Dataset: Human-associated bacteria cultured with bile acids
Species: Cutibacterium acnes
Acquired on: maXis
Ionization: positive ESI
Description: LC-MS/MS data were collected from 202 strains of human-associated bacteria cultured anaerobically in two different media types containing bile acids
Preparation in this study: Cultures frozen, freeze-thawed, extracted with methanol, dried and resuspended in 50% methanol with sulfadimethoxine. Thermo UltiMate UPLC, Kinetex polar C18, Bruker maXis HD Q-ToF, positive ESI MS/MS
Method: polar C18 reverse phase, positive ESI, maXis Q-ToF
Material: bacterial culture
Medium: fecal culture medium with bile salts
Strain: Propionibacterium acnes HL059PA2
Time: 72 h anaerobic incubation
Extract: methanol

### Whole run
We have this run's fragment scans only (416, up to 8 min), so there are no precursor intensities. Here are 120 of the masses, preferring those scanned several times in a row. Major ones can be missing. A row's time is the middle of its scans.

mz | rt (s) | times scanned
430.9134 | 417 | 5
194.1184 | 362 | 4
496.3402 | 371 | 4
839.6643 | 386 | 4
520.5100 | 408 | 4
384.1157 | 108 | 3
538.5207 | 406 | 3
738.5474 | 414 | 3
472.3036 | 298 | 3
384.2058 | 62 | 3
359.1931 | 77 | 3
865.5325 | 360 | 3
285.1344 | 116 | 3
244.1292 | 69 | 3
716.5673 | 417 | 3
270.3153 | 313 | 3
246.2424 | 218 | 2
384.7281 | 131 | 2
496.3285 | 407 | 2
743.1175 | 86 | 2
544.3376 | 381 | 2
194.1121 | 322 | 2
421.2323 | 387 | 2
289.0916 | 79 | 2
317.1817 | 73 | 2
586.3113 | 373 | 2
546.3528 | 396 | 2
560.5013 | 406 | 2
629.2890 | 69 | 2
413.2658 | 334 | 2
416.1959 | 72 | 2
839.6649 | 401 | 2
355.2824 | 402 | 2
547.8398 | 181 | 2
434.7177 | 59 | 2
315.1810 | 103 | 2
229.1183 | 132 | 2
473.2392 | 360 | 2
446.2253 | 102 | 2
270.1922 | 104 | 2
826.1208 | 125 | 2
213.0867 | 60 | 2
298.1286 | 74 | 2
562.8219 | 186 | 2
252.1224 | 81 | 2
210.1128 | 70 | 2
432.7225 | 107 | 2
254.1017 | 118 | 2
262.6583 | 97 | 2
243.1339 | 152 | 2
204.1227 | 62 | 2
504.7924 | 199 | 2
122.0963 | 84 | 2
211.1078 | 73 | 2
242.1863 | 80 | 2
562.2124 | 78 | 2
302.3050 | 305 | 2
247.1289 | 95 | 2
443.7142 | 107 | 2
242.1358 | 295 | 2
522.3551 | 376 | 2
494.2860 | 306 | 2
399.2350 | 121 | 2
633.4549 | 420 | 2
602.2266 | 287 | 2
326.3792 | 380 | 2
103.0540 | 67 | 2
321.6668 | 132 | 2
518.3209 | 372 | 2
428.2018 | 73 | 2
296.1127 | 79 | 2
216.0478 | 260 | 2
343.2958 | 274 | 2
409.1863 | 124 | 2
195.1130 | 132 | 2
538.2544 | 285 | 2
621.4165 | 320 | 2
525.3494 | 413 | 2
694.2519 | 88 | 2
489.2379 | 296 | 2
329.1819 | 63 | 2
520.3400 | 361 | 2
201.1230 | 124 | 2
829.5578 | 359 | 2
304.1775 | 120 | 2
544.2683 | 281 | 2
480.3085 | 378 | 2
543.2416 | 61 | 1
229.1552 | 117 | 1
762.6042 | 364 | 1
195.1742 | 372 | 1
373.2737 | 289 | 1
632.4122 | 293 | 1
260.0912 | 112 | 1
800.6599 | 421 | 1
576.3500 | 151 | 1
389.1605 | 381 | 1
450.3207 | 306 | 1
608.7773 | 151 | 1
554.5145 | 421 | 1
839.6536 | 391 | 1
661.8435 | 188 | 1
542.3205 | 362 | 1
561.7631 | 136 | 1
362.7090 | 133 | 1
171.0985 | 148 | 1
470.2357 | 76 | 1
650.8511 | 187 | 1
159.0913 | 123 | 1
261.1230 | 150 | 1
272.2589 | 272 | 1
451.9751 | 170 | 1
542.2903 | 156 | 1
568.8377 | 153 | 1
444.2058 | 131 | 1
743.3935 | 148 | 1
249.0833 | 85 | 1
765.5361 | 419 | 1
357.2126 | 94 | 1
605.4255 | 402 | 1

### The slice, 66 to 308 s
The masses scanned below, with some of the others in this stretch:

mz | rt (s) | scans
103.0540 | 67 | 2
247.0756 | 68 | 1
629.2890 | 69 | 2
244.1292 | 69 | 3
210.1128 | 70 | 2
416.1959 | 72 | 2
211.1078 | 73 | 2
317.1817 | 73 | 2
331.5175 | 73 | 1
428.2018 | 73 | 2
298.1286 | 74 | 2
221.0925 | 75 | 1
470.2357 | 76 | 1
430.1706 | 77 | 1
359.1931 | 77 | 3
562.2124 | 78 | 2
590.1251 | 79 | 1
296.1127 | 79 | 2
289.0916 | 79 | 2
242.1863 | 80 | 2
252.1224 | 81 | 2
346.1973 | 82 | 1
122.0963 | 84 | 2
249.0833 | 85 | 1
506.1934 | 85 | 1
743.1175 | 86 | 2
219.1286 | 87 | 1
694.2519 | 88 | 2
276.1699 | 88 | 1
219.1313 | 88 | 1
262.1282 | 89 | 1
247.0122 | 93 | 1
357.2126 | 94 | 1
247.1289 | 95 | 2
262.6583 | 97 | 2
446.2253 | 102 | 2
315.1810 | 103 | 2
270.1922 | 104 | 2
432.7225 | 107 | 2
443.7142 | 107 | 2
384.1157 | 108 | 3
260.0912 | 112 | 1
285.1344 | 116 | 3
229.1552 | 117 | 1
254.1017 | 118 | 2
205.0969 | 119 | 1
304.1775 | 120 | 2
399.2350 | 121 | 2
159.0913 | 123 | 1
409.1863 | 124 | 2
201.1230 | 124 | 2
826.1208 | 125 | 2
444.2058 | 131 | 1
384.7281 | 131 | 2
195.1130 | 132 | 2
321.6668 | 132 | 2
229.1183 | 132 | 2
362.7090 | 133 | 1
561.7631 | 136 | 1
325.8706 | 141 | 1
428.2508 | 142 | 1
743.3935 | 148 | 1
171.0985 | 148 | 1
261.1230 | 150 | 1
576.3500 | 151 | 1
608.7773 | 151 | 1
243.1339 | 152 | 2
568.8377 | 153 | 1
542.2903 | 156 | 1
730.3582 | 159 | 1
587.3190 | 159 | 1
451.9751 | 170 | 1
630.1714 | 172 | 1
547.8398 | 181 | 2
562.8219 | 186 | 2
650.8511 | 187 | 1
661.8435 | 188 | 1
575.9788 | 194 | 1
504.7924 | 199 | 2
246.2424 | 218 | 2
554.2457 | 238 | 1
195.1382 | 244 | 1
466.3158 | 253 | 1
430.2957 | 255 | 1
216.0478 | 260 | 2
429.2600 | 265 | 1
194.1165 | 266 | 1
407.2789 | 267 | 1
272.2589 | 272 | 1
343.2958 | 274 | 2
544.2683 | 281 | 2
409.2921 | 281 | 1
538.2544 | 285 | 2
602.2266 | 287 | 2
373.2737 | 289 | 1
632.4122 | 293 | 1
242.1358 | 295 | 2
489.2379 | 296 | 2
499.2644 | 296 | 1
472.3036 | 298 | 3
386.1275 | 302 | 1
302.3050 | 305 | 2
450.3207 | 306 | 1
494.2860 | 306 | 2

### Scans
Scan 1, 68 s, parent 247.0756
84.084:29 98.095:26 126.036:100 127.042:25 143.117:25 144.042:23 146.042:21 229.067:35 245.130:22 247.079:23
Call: No annotation.

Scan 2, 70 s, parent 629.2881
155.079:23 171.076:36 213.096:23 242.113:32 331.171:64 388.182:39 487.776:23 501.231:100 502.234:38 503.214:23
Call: By mass alone: 171.076 C7H11N2O3+.

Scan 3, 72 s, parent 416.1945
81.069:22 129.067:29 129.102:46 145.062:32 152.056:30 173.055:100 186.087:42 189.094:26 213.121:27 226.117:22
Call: By mass alone: 173.055 C6H9N2O4+, 129.102 C6H13N2O+.

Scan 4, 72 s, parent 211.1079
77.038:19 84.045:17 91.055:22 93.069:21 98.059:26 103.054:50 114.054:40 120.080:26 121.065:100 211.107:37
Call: Ion formula probably C10H15N2O3+. Estimated probability 0.62.
Peak formulas, by exact mass: 211.107: C10H15N2O3+ (precursor) | 121.065: C8H9O+ (C2H6N2O2 lost) | 120.080: C8H10N+ (C2H5NO3 lost) | 114.054: C5H8NO2+ (C5H7NO lost) | 103.054: C8H7+ | 98.059: C5H8NO+ | 93.069: C7H9+ | 91.055: C7H7+ | 84.045: C4H6NO+ | 77.038: C6H5+

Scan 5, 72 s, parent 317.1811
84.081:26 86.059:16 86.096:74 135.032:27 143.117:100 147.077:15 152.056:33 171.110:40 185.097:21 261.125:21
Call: C13H25N4O5+; most likely C13H24N4O5 as [M+H]+. No structure assigned. This scan alone may not settle the call. Estimated probability 0.71.
Peak formulas, by exact mass: 152.056: C4H10NO5+ | 147.077: C5H11N2O3+ | 143.117: C7H15N2O+ | 135.032: C7H5NO2+• | 86.096: C5H12N+ | 84.081: C5H10N+
Ranked candidates for C13H24N4O5 [M+H]+: Gly-Leu-Gln, CC(C)CC(NC(=O)CN)C(=O)NC(CCC(N)=O)C(=O)O: 0.11 | Gly-Ile-Gln, CCC(C)C(NC(=O)CN)C(=O)NC(CCC(N)=O)C(=O)O: 0.08 | other: 0.81

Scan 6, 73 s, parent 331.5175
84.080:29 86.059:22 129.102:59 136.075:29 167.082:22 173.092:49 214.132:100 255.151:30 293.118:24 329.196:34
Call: By mass alone: 86.059 C4H8NO+, 84.080 C5H10N+. Possible markers: 84.080 (lysine or pipecolate immonium).

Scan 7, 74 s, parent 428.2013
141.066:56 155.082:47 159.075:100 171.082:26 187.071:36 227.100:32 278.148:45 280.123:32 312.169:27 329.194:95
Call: Not annotated.

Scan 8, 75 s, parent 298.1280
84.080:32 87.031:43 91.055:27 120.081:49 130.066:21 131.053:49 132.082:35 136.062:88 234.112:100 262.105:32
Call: C14H20NO6+; most likely C14H19NO6 as [M+H]+. No structure assigned. Estimated probability 0.86.
Peak formulas, by exact mass: 234.112: C13H16NO3+ (CH2O2 + H2O lost) | 120.081: C8H10N+ | 91.055: C7H7+ | 84.080: C5H10N+
Ranked candidates for C14H19NO6 [M+H]+: O=C(O)C(Cc1ccccc1)NCC1(O)OCC(O)C1O: 0.38 | O=CC(O)C(O)C(O)CNC(Cc1ccccc1)C(=O)O (in silico): 0.03 | other: 0.59

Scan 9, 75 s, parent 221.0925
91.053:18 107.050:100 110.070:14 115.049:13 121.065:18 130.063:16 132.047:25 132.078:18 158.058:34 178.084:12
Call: C11H13N2O3+; most likely C11H12N2O3 as [M+H]+. No structure assigned. Estimated probability 0.77.
Peak formulas, by exact mass: 121.065: C8H9O+ | 115.049: C4H7N2O2+ | 107.050: C7H7O+ | 91.053: C7H7+

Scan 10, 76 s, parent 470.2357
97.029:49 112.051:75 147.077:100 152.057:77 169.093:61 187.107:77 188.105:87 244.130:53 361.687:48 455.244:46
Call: By mass alone: 97.029 C5H5O2+.

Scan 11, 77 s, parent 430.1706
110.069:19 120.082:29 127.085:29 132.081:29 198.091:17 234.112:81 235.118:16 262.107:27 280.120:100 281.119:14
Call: Composition C19H28NO10+; not identified further. This scan alone may not settle the call.

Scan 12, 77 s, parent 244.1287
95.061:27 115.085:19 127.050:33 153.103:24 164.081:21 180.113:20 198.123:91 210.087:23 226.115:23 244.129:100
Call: Ion formula probably C10H18N3O4+. Estimated probability 0.77.
Peak formulas, by exact mass: 244.129: C10H18N3O4+ (precursor) | 210.087: C9H12N3O3+ | 198.123: C9H16N3O2+ (CH2O2 lost) | 180.113: C9H14N3O+ (CH2O2 + H2O lost) | 164.081: C8H10N3O+ | 127.050: C5H7N2O2+ | 95.061: C5H7N2+

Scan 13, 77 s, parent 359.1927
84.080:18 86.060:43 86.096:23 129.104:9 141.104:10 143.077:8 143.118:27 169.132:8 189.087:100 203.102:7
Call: C15H27N4O6+; most likely C15H26N4O6 as [M+H]+. No structure assigned. Estimated probability 0.92. Class: Carboxylic acids and derivatives. This scan alone may not settle the call.
Peak formulas, by exact mass: 203.102: C8H15N2O4+ | 189.087: C7H13N2O4+ | 143.118: C7H15N2O+ | 86.096: C5H12N+ | 86.060: C4H8NO+ | 84.080: C5H10N+
Ranked candidates for C15H26N4O6 [M+H]+: CC(C)CC(NC(=O)CN)C(=O)N1CC(O)CC1C(=O)NCC(=O)O (in silico): 0.09 | CCC(C)C(NC(=O)CN)C(=O)N1CC(O)CC1C(=O)NCC(=O)O (in silico): 0.04 | other: 0.87

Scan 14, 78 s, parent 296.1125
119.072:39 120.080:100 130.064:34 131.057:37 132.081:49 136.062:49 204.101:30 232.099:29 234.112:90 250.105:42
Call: C14H18NO6+; most likely C14H17NO6 as [M+H]+. No structure assigned. Estimated probability 0.87. Class: Carboxylic acids and derivatives.
Peak formulas, by exact mass: 234.112: C13H16NO3+ (CH2O3 lost) | 204.101: C12H14NO2+ (C2H4O4 lost) | 132.081: C9H10N+ | 130.064: C9H8N+ | 120.080: C8H10N+ | 119.072: C8H9N+•
Ranked candidates for C14H17NO6 [M+H]+: 2-[[(1R)-1-carboxy-2-phenylethyl]amino]pentanedioic acid, O=C(O)CCC(NC(Cc1ccccc1)C(=O)O)C(=O)O: 0.19 | other: 0.81

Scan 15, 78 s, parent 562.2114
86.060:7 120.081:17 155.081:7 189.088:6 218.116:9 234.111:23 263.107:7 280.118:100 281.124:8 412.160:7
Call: Ion formula probably C24H36NO14+. This scan alone may not settle the call. Estimated probability 0.72.
Peak formulas, by exact mass: 412.160: C19H26NO9+ | 281.124: C11H21O8+ | 280.118: C14H18NO5+ | 263.107: C18H15O2+ | 234.111: C13H16NO3+ | 218.116: C13H16NO2+ | 120.081: C8H10N+ | 86.060: C4H8NO+

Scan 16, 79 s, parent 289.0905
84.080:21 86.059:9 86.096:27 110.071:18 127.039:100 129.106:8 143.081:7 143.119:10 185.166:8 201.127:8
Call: Losses from the precursor: C6H10O5 to 127.039. By mass alone: 143.081 C6H11N2O2+, 110.071 C5H8N3+, 86.096 C5H12N+, 84.080 C5H10N+. Possible markers: 110.071 (histidine immonium), 86.096 (leucine or isoleucine immonium), 84.080 (lysine or pipecolate immonium).

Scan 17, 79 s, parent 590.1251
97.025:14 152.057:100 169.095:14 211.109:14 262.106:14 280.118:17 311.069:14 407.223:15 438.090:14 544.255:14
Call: C19H25N7O13P+; most likely C19H24N7O13P as [M+H]+. No structure assigned. Estimated probability 0.76.
Peak formulas, by exact mass: 152.057: C5H6N5O+
Ranked candidates for C19H24N7O13P [M+H]+: Nc1nc2c(ncn2C2OC(CO)C(OP(=O)(O)OCC3OC(n4ccc(=O)[nH]c4=O)C(O)C3O)C2O)c(=O)[nH]1: 0.16 | N=c1nc(O)c2ncn(C3OC(COP(=O)(O)OC4C(O)C(CO)OC4n4ccc(O)nc4=O)C(O)C3O)c2[nH]1: 0.10 | Nc1nc2c(ncn2C2OC(COP(=O)(O)OC3C(CO)OC(n4ccc(=O)[nH]c4=O)C3O)C(O)C2O)c(=O)[nH]1: 0.08 | Nc1nc2c(ncn2C2OC(COP(=O)(O)OC3CC(O)(n4ccc(=O)[nH]c4=O)OC3CO)C(O)C2O)c(=O)[nH]1: 0.04 | Nc1nc2c(ncn2C2OC(CO)C(OP(=O)(O)OC3C(O)C(CO)OC3n3ccc(=O)[nH]c3=O)C2O)c(=O)[nH]1: 0.03 | other: 0.59

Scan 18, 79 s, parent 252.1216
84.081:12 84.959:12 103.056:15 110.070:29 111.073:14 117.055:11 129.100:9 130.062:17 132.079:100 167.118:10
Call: Ion formula probably C13H18NO4+. This scan alone may not settle the call.

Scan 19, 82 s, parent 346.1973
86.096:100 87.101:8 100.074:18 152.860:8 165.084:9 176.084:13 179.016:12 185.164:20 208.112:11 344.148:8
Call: C15H28N3O6+; most likely C15H27N3O6 as [M+H]+. No structure assigned. This scan alone may not settle the call. Estimated probability 0.86.
Peak formulas, by exact mass: 185.164: C10H21N2O+ | 86.096: C5H12N+

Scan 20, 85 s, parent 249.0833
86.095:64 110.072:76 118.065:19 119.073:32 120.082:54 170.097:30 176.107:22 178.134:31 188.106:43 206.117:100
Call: Ion formula probably C10H14N2NaO4+. This scan alone may not settle the call.

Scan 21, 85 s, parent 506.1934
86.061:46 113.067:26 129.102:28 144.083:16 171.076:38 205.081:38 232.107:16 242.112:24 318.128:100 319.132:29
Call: By mass alone: 129.102 C6H13N2O+, 86.061 C4H8NO+.

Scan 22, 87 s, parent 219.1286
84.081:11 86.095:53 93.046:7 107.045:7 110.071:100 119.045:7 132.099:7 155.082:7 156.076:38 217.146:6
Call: By mass alone: 84.081 C5H10N+.

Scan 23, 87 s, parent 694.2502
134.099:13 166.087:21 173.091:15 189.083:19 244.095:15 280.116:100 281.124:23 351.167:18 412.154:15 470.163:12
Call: By mass alone: 166.087 C9H12NO2+.

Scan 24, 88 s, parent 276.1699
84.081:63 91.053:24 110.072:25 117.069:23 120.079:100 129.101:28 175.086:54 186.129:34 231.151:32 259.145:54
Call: Ion formula probably C15H22N3O2+.

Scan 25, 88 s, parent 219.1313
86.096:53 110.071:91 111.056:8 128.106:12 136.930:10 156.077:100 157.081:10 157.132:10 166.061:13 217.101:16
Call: Possibly a dimer of the ion at 110.071. By mass alone: 110.071 C5H8N3+. Possible markers: 110.071 (histidine immonium).

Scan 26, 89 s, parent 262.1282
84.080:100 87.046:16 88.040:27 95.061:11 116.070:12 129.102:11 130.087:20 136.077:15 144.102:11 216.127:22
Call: Composition C11H20NO6+; not identified further. This scan alone may not settle the call. Estimated probability 0.95.
Peak formulas, by exact mass: 144.102: C7H14NO2+ | 116.070: C5H10NO2+ | 88.040: C3H6NO2+ | 84.080: C5H10N+

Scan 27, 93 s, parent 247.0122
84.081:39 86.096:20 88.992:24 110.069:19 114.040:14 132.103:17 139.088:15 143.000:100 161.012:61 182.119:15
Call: Losses from the precursor: C3H2O3 to 161.012.

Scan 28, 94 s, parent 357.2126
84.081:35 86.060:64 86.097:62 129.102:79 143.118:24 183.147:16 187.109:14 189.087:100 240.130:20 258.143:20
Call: [M+H]+ of C16H28N4O5; a weak lead is Ile-Pro-Gln, CCC(C)C(N)C(=O)N1CCCC1C(=O)NC(CCC(N)=O)C(=O)O or something close to it. This scan alone may not settle the call. Estimated probability 0.51.
Peak formulas, by exact mass: 189.087: C7H13N2O4+ | 143.118: C7H15N2O+ | 129.102: C6H13N2O+ | 86.097: C5H12N+ | 86.060: C4H8NO+ | 84.081: C5H10N+
Ranked candidates for C16H28N4O5 [M+H]+: Ile-Pro-Gln, CCC(C)C(N)C(=O)N1CCCC1C(=O)NC(CCC(N)=O)C(=O)O: 0.28 | Leu-Pro-Gln, CC(C)CC(N)C(=O)N1CCCC1C(=O)NC(CCC(N)=O)C(=O)O: 0.14 | other: 0.58

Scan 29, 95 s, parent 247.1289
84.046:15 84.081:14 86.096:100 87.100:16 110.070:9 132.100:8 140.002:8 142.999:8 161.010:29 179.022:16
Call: Ion formula probably C10H19N2O5+. Estimated probability 0.64. Class: Carboxylic acids and derivatives.
Peak formulas, by exact mass: 86.096: C5H12N+ | 84.081: C5H10N+
Ranked candidates for C10H18N2O5 [M+H]+: Leu-Asp, CC(C)CC(N)C(=O)NC(CC(=O)O)C(=O)O: 0.06 | aspartylleucine, CC(C)CC(NC(=O)C(N)CC(=O)O)C(=O)O: 0.05 | Ile-Asp, CCC(C)C(N)C(=O)NC(CC(=O)O)C(=O)O: 0.03 | beta-Aspartylleucine, CC(C)CC(NC(=O)CC(N)C(=O)O)C(=O)O: 0.03 | other: 0.83

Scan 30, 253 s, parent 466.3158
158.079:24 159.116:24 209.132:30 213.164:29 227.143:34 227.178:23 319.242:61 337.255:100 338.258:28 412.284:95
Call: Likely glycocholic acid, CC(CCC(=O)NCC(=O)O)C1CCC2C3C(O)CC4CC(O)CCC4(C)C3CC(O)C12C (C26H43NO6, [M+H]+). Estimated probability 0.86. Class: Steroids and steroid derivatives.
Peak formulas, by exact mass: 412.284: C26H38NO3+ (3 H2O lost) | 319.242: C24H31+ | 227.178: C17H23+ | 227.143: C16H19O+ | 213.164: C16H21+ | 209.132: C16H17+ | 159.116: C12H15+
Ranked candidates for C26H43NO6 [M+H]+: glycocholic acid, CC(CCC(=O)NCC(=O)O)C1CCC2C3C(O)CC4CC(O)CCC4(C)C3CC(O)C12C: 0.86 | other: 0.14

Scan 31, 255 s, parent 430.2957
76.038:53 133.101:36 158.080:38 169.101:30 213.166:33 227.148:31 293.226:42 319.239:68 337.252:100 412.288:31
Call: Composition C26H40NO4+; not identified further.

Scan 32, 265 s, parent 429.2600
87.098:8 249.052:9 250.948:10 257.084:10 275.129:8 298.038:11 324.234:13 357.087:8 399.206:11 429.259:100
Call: Ion formula probably C24H38NaO5+. This scan alone may not settle the call.

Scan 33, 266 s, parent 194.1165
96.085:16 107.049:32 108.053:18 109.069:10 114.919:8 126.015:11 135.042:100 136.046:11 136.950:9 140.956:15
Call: Composition C11H16NO2+; not identified further. This scan alone may not settle the call. Some main peaks are unassigned, so the spectrum may be mixed.

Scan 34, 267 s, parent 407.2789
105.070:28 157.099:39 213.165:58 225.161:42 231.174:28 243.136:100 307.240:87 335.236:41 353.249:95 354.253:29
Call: Likely 3-alpha-7-beta-12-keto, CC(CCC(=O)O)C1CCC2C3C(O)CC4CC(O)CCC4(C)C3CC(=O)C12C (C24H38O5, [M+H]+).

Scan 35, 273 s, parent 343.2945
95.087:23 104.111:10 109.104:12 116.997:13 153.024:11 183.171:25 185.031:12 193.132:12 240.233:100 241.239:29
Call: Ion formula probably C19H39N2O3+.

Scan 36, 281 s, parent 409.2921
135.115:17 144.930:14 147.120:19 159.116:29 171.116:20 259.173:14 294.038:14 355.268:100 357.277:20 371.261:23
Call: Ion formula probably C24H41O5+. This scan alone may not settle the call. Some main peaks are unassigned, so the spectrum may be mixed.

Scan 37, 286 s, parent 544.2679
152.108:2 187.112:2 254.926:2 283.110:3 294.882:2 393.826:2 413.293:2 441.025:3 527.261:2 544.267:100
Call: Ion formula probably C31H39NNaO6+.

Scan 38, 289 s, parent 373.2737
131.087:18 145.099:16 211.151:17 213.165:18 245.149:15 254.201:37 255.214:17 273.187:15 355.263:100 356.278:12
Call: Composition C24H37O3+; not identified further.

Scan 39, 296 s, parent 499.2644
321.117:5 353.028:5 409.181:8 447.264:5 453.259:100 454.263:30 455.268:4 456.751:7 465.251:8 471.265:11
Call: Ion formula probably C27H40NaO7+. This scan alone may not settle the call. Estimated probability 0.81.
Peak formulas, by exact mass: 453.259: C26H38NaO5+ (CH2O2 lost)

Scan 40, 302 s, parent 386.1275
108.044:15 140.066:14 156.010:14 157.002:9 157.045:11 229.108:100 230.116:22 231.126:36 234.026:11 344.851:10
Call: C18H20N5O3S+; most likely C18H19N5O3S as [M+H]+. No structure assigned. Estimated probability 0.78.
Peak formulas, by exact mass: 231.126: C14H17NO2+• | 230.116: C12H14N4O+• | 229.108: C12H13N4O+ | 156.010: C4H4N4OS+• | 108.044: C6H6NO+
Ranked candidates for C18H19N5O3S [M+H]+: Nc1ccc(S(=O)(=O)Nc2nc3ccccc3nc2N2CCOCC2)cc1: 0.20 | other: 0.80

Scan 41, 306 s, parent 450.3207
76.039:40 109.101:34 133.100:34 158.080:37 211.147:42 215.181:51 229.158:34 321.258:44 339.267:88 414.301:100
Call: Likely Glycoursodeoxycholic acid, CC(CCC(=O)NCC(=O)O)C1CCC2C3C(O)CC4CC(O)CCC4(C)C3CCC12C (C26H43NO5, [M+H]+). Estimated probability 0.80. Class: Steroids and steroid derivatives.
Peak formulas, by exact mass: 414.301: C26H40NO3+ (2 H2O lost) | 339.267: C24H35O+ | 321.258: C24H33+ | 229.158: C16H21O+ | 211.147: C16H19+ | 158.080: C7H12NO3+ | 133.100: C10H13+ | 109.101: C8H13+ | 76.039: C2H6NO2+
Ranked candidates for C26H43NO5 [M+H]+: Glycoursodeoxycholic acid, CC(CCC(=O)NCC(=O)O)C1CCC2C3C(O)CC4CC(O)CCC4(C)C3CCC12C: 0.80 | glycodeoxycholic acid, CC(CCC(=O)NCC(=O)O)C1CCC2C3CCC4CC(O)CCC4(C)C3CC(O)C12C: 0.03 | other: 0.17

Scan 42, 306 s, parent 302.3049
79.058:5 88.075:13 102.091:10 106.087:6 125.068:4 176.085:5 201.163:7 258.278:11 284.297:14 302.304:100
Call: Composition C18H40NO2+; not identified further.

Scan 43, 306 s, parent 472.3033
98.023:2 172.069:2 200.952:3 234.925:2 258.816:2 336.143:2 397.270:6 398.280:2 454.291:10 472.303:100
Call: [M+Na]+ of C26H43NO5; a weak lead is glycodeoxycholic acid, CC(CCC(=O)NCC(=O)O)C1CCC2C3CCC4CC(O)CCC4(C)C3CC(O)C12C or something close to it.

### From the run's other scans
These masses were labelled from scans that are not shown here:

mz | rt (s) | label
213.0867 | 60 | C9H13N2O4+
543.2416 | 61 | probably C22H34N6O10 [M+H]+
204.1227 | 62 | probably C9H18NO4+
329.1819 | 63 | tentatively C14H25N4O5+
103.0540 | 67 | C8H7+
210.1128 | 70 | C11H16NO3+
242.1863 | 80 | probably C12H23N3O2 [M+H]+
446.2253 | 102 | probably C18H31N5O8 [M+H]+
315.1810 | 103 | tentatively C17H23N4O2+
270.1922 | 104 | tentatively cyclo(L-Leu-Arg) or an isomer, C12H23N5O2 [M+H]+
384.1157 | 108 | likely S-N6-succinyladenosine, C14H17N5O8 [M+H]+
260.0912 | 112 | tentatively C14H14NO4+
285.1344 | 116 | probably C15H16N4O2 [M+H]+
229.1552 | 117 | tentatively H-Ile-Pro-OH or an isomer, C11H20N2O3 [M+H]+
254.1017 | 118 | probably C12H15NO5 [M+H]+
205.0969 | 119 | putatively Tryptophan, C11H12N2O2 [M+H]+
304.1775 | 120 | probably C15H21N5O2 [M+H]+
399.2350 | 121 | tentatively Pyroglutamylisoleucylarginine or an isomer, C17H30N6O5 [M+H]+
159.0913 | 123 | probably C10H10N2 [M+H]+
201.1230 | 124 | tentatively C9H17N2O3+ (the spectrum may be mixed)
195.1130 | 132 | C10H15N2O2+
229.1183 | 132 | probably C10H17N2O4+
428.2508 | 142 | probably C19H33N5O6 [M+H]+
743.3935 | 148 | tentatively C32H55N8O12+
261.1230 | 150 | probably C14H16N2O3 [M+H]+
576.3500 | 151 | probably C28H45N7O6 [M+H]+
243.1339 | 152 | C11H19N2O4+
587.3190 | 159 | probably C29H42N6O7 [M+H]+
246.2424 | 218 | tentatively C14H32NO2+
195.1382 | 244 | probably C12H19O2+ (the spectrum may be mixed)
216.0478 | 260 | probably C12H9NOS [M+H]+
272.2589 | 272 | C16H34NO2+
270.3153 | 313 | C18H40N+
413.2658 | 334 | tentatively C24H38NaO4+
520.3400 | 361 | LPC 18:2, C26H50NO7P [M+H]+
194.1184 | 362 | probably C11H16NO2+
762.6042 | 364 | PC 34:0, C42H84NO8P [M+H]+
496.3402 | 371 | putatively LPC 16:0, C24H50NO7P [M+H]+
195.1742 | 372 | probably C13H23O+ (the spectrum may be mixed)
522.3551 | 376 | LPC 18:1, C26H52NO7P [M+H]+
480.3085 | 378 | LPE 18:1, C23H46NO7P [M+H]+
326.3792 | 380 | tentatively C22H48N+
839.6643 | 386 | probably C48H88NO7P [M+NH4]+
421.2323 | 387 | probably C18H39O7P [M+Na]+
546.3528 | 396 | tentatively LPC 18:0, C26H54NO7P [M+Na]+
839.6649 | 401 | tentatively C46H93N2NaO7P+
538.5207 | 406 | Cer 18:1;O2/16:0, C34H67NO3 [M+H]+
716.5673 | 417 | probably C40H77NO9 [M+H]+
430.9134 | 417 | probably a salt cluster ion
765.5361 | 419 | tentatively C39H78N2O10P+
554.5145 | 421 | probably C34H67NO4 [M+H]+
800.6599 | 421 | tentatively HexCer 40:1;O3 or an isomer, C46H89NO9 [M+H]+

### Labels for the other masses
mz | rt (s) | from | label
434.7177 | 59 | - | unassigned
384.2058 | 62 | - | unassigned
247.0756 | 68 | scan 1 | unassigned
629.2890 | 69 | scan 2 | unassigned
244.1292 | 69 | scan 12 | tentatively C10H18N3O4+
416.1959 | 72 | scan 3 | unassigned
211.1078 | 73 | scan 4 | tentatively C10H15N2O3+
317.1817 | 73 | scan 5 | probably C13H24N4O5 [M+H]+
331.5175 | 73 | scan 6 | unassigned
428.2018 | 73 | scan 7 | unassigned
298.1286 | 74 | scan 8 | probably C14H19NO6 [M+H]+
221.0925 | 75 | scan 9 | probably C11H12N2O3 [M+H]+
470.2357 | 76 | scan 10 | unassigned
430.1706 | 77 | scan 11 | probably C19H28NO10+
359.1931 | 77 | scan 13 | probably C15H26N4O6 [M+H]+
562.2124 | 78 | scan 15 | tentatively C24H36NO14+
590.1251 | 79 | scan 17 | probably C19H24N7O13P [M+H]+
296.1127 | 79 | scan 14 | probably C14H17NO6 [M+H]+
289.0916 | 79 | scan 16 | unassigned
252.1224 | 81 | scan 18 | tentatively C13H18NO4+
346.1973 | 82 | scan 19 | probably C15H27N3O6 [M+H]+
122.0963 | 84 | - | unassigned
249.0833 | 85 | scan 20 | tentatively C10H14N2NaO4+
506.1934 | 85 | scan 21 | unassigned
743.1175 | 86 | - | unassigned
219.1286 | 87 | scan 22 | unassigned
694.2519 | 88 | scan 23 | unassigned
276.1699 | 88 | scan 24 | tentatively C15H22N3O2+
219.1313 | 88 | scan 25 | unassigned
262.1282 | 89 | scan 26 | probably C11H20NO6+
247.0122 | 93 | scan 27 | unassigned
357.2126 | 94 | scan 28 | tentatively Ile-Pro-Gln or an isomer, C16H28N4O5 [M+H]+
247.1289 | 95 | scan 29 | tentatively C10H19N2O5+
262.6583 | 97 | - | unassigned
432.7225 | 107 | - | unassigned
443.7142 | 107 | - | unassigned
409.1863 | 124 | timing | probably [2M+H]+ of the molecule that gives 205.0969 (putatively Tryptophan)
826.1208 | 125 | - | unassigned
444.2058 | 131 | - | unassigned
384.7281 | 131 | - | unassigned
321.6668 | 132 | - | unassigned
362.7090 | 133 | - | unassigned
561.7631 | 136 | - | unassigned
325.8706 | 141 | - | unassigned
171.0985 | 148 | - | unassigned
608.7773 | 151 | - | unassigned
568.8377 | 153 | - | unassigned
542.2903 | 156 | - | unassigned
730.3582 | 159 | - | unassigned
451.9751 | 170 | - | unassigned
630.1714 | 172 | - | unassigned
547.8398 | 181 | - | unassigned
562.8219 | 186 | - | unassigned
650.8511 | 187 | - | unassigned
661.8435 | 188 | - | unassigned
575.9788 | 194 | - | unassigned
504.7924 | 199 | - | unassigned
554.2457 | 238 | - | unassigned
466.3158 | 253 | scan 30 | likely glycocholic acid, C26H43NO6 [M+H]+
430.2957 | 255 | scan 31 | probably C26H40NO4+
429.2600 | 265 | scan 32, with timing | probably [M+Na]+ of the molecule that gives 407.2789 (likely 3-alpha-7-beta-12-keto)
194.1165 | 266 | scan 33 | probably C11H16NO2+ (the spectrum may be mixed)
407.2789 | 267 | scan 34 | likely 3-alpha-7-beta-12-keto, C24H38O5 [M+H]+
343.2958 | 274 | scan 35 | tentatively C19H39N2O3+
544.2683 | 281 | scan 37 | tentatively C31H39NNaO6+
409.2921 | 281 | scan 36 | tentatively C24H41O5+ (the spectrum may be mixed)
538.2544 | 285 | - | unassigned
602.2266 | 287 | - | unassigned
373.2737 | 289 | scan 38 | probably C24H37O3+
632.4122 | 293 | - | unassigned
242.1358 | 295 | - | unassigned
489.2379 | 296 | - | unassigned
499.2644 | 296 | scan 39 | tentatively C27H40NaO7+
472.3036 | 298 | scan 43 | tentatively glycodeoxycholic acid or an isomer, C26H43NO5 [M+Na]+
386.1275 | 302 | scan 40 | probably C18H19N5O3S [M+H]+
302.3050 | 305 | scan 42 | probably C18H40NO2+
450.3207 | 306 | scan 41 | likely Glycoursodeoxycholic acid, C26H43NO5 [M+H]+
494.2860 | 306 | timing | probably [M+2Na-H]+ of the molecule that gives 450.3207 (likely Glycoursodeoxycholic acid)
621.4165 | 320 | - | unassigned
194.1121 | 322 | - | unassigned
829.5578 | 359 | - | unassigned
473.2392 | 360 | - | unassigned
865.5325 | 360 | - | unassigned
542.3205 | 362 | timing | probably [M+Na]+ of the molecule that gives 520.3400 (LPC 18:2)
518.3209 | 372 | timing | probably [M+Na]+ of the molecule that gives 496.3402 (putatively LPC 16:0)
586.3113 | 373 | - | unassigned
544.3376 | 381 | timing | probably [M+Na]+ of the molecule that gives 522.3551 (LPC 18:1)
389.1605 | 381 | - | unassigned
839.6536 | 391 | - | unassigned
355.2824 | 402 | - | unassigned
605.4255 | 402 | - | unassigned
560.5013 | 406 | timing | probably [M+Na]+ of the molecule that gives 538.5207 (Cer 18:1;O2/16:0)
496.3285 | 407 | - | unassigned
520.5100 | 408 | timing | probably [M+H-H2O]+ of the molecule that gives 538.5207 (Cer 18:1;O2/16:0)
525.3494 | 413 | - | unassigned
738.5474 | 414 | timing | probably [M+Na]+ of the molecule that gives 716.5673 (C40H77NO9)
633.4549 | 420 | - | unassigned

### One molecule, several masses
- At 119 s, 2 masses probably come from one molecule, putatively Tryptophan (C11H12N2O2): 205.0969 [M+H]+ and 409.1863 [2M+H]+.
- At 267 s, 2 masses probably come from one molecule, likely 3-alpha-7-beta-12-keto (C24H38O5): 407.2789 [M+H]+ and 429.2600 [M+Na]+.
- At 306 s, 2 masses probably come from one molecule, likely Glycoursodeoxycholic acid (C26H43NO5): 450.3207 [M+H]+ and 494.2860 [M+2Na-H]+.
- At 361 s, 2 masses probably come from one molecule, LPC 18:2 (C26H50NO7P): 520.3400 [M+H]+ and 542.3205 [M+Na]+.
- At 371 s, 2 masses probably come from one molecule, putatively LPC 16:0 (C24H50NO7P): 496.3402 [M+H]+ and 518.3209 [M+Na]+.
- At 376 s, 2 masses probably come from one molecule, LPC 18:1 (C26H52NO7P): 522.3551 [M+H]+ and 544.3376 [M+Na]+.
- At 406 s, 3 masses probably come from one molecule, Cer 18:1;O2/16:0 (C34H67NO3): 538.5207 [M+H]+, 560.5013 [M+Na]+ and 520.5100 [M+H-H2O]+.
- At 417 s, 2 masses probably come from one molecule, C40H77NO9: 716.5673 [M+H]+ and 738.5474 [M+Na]+.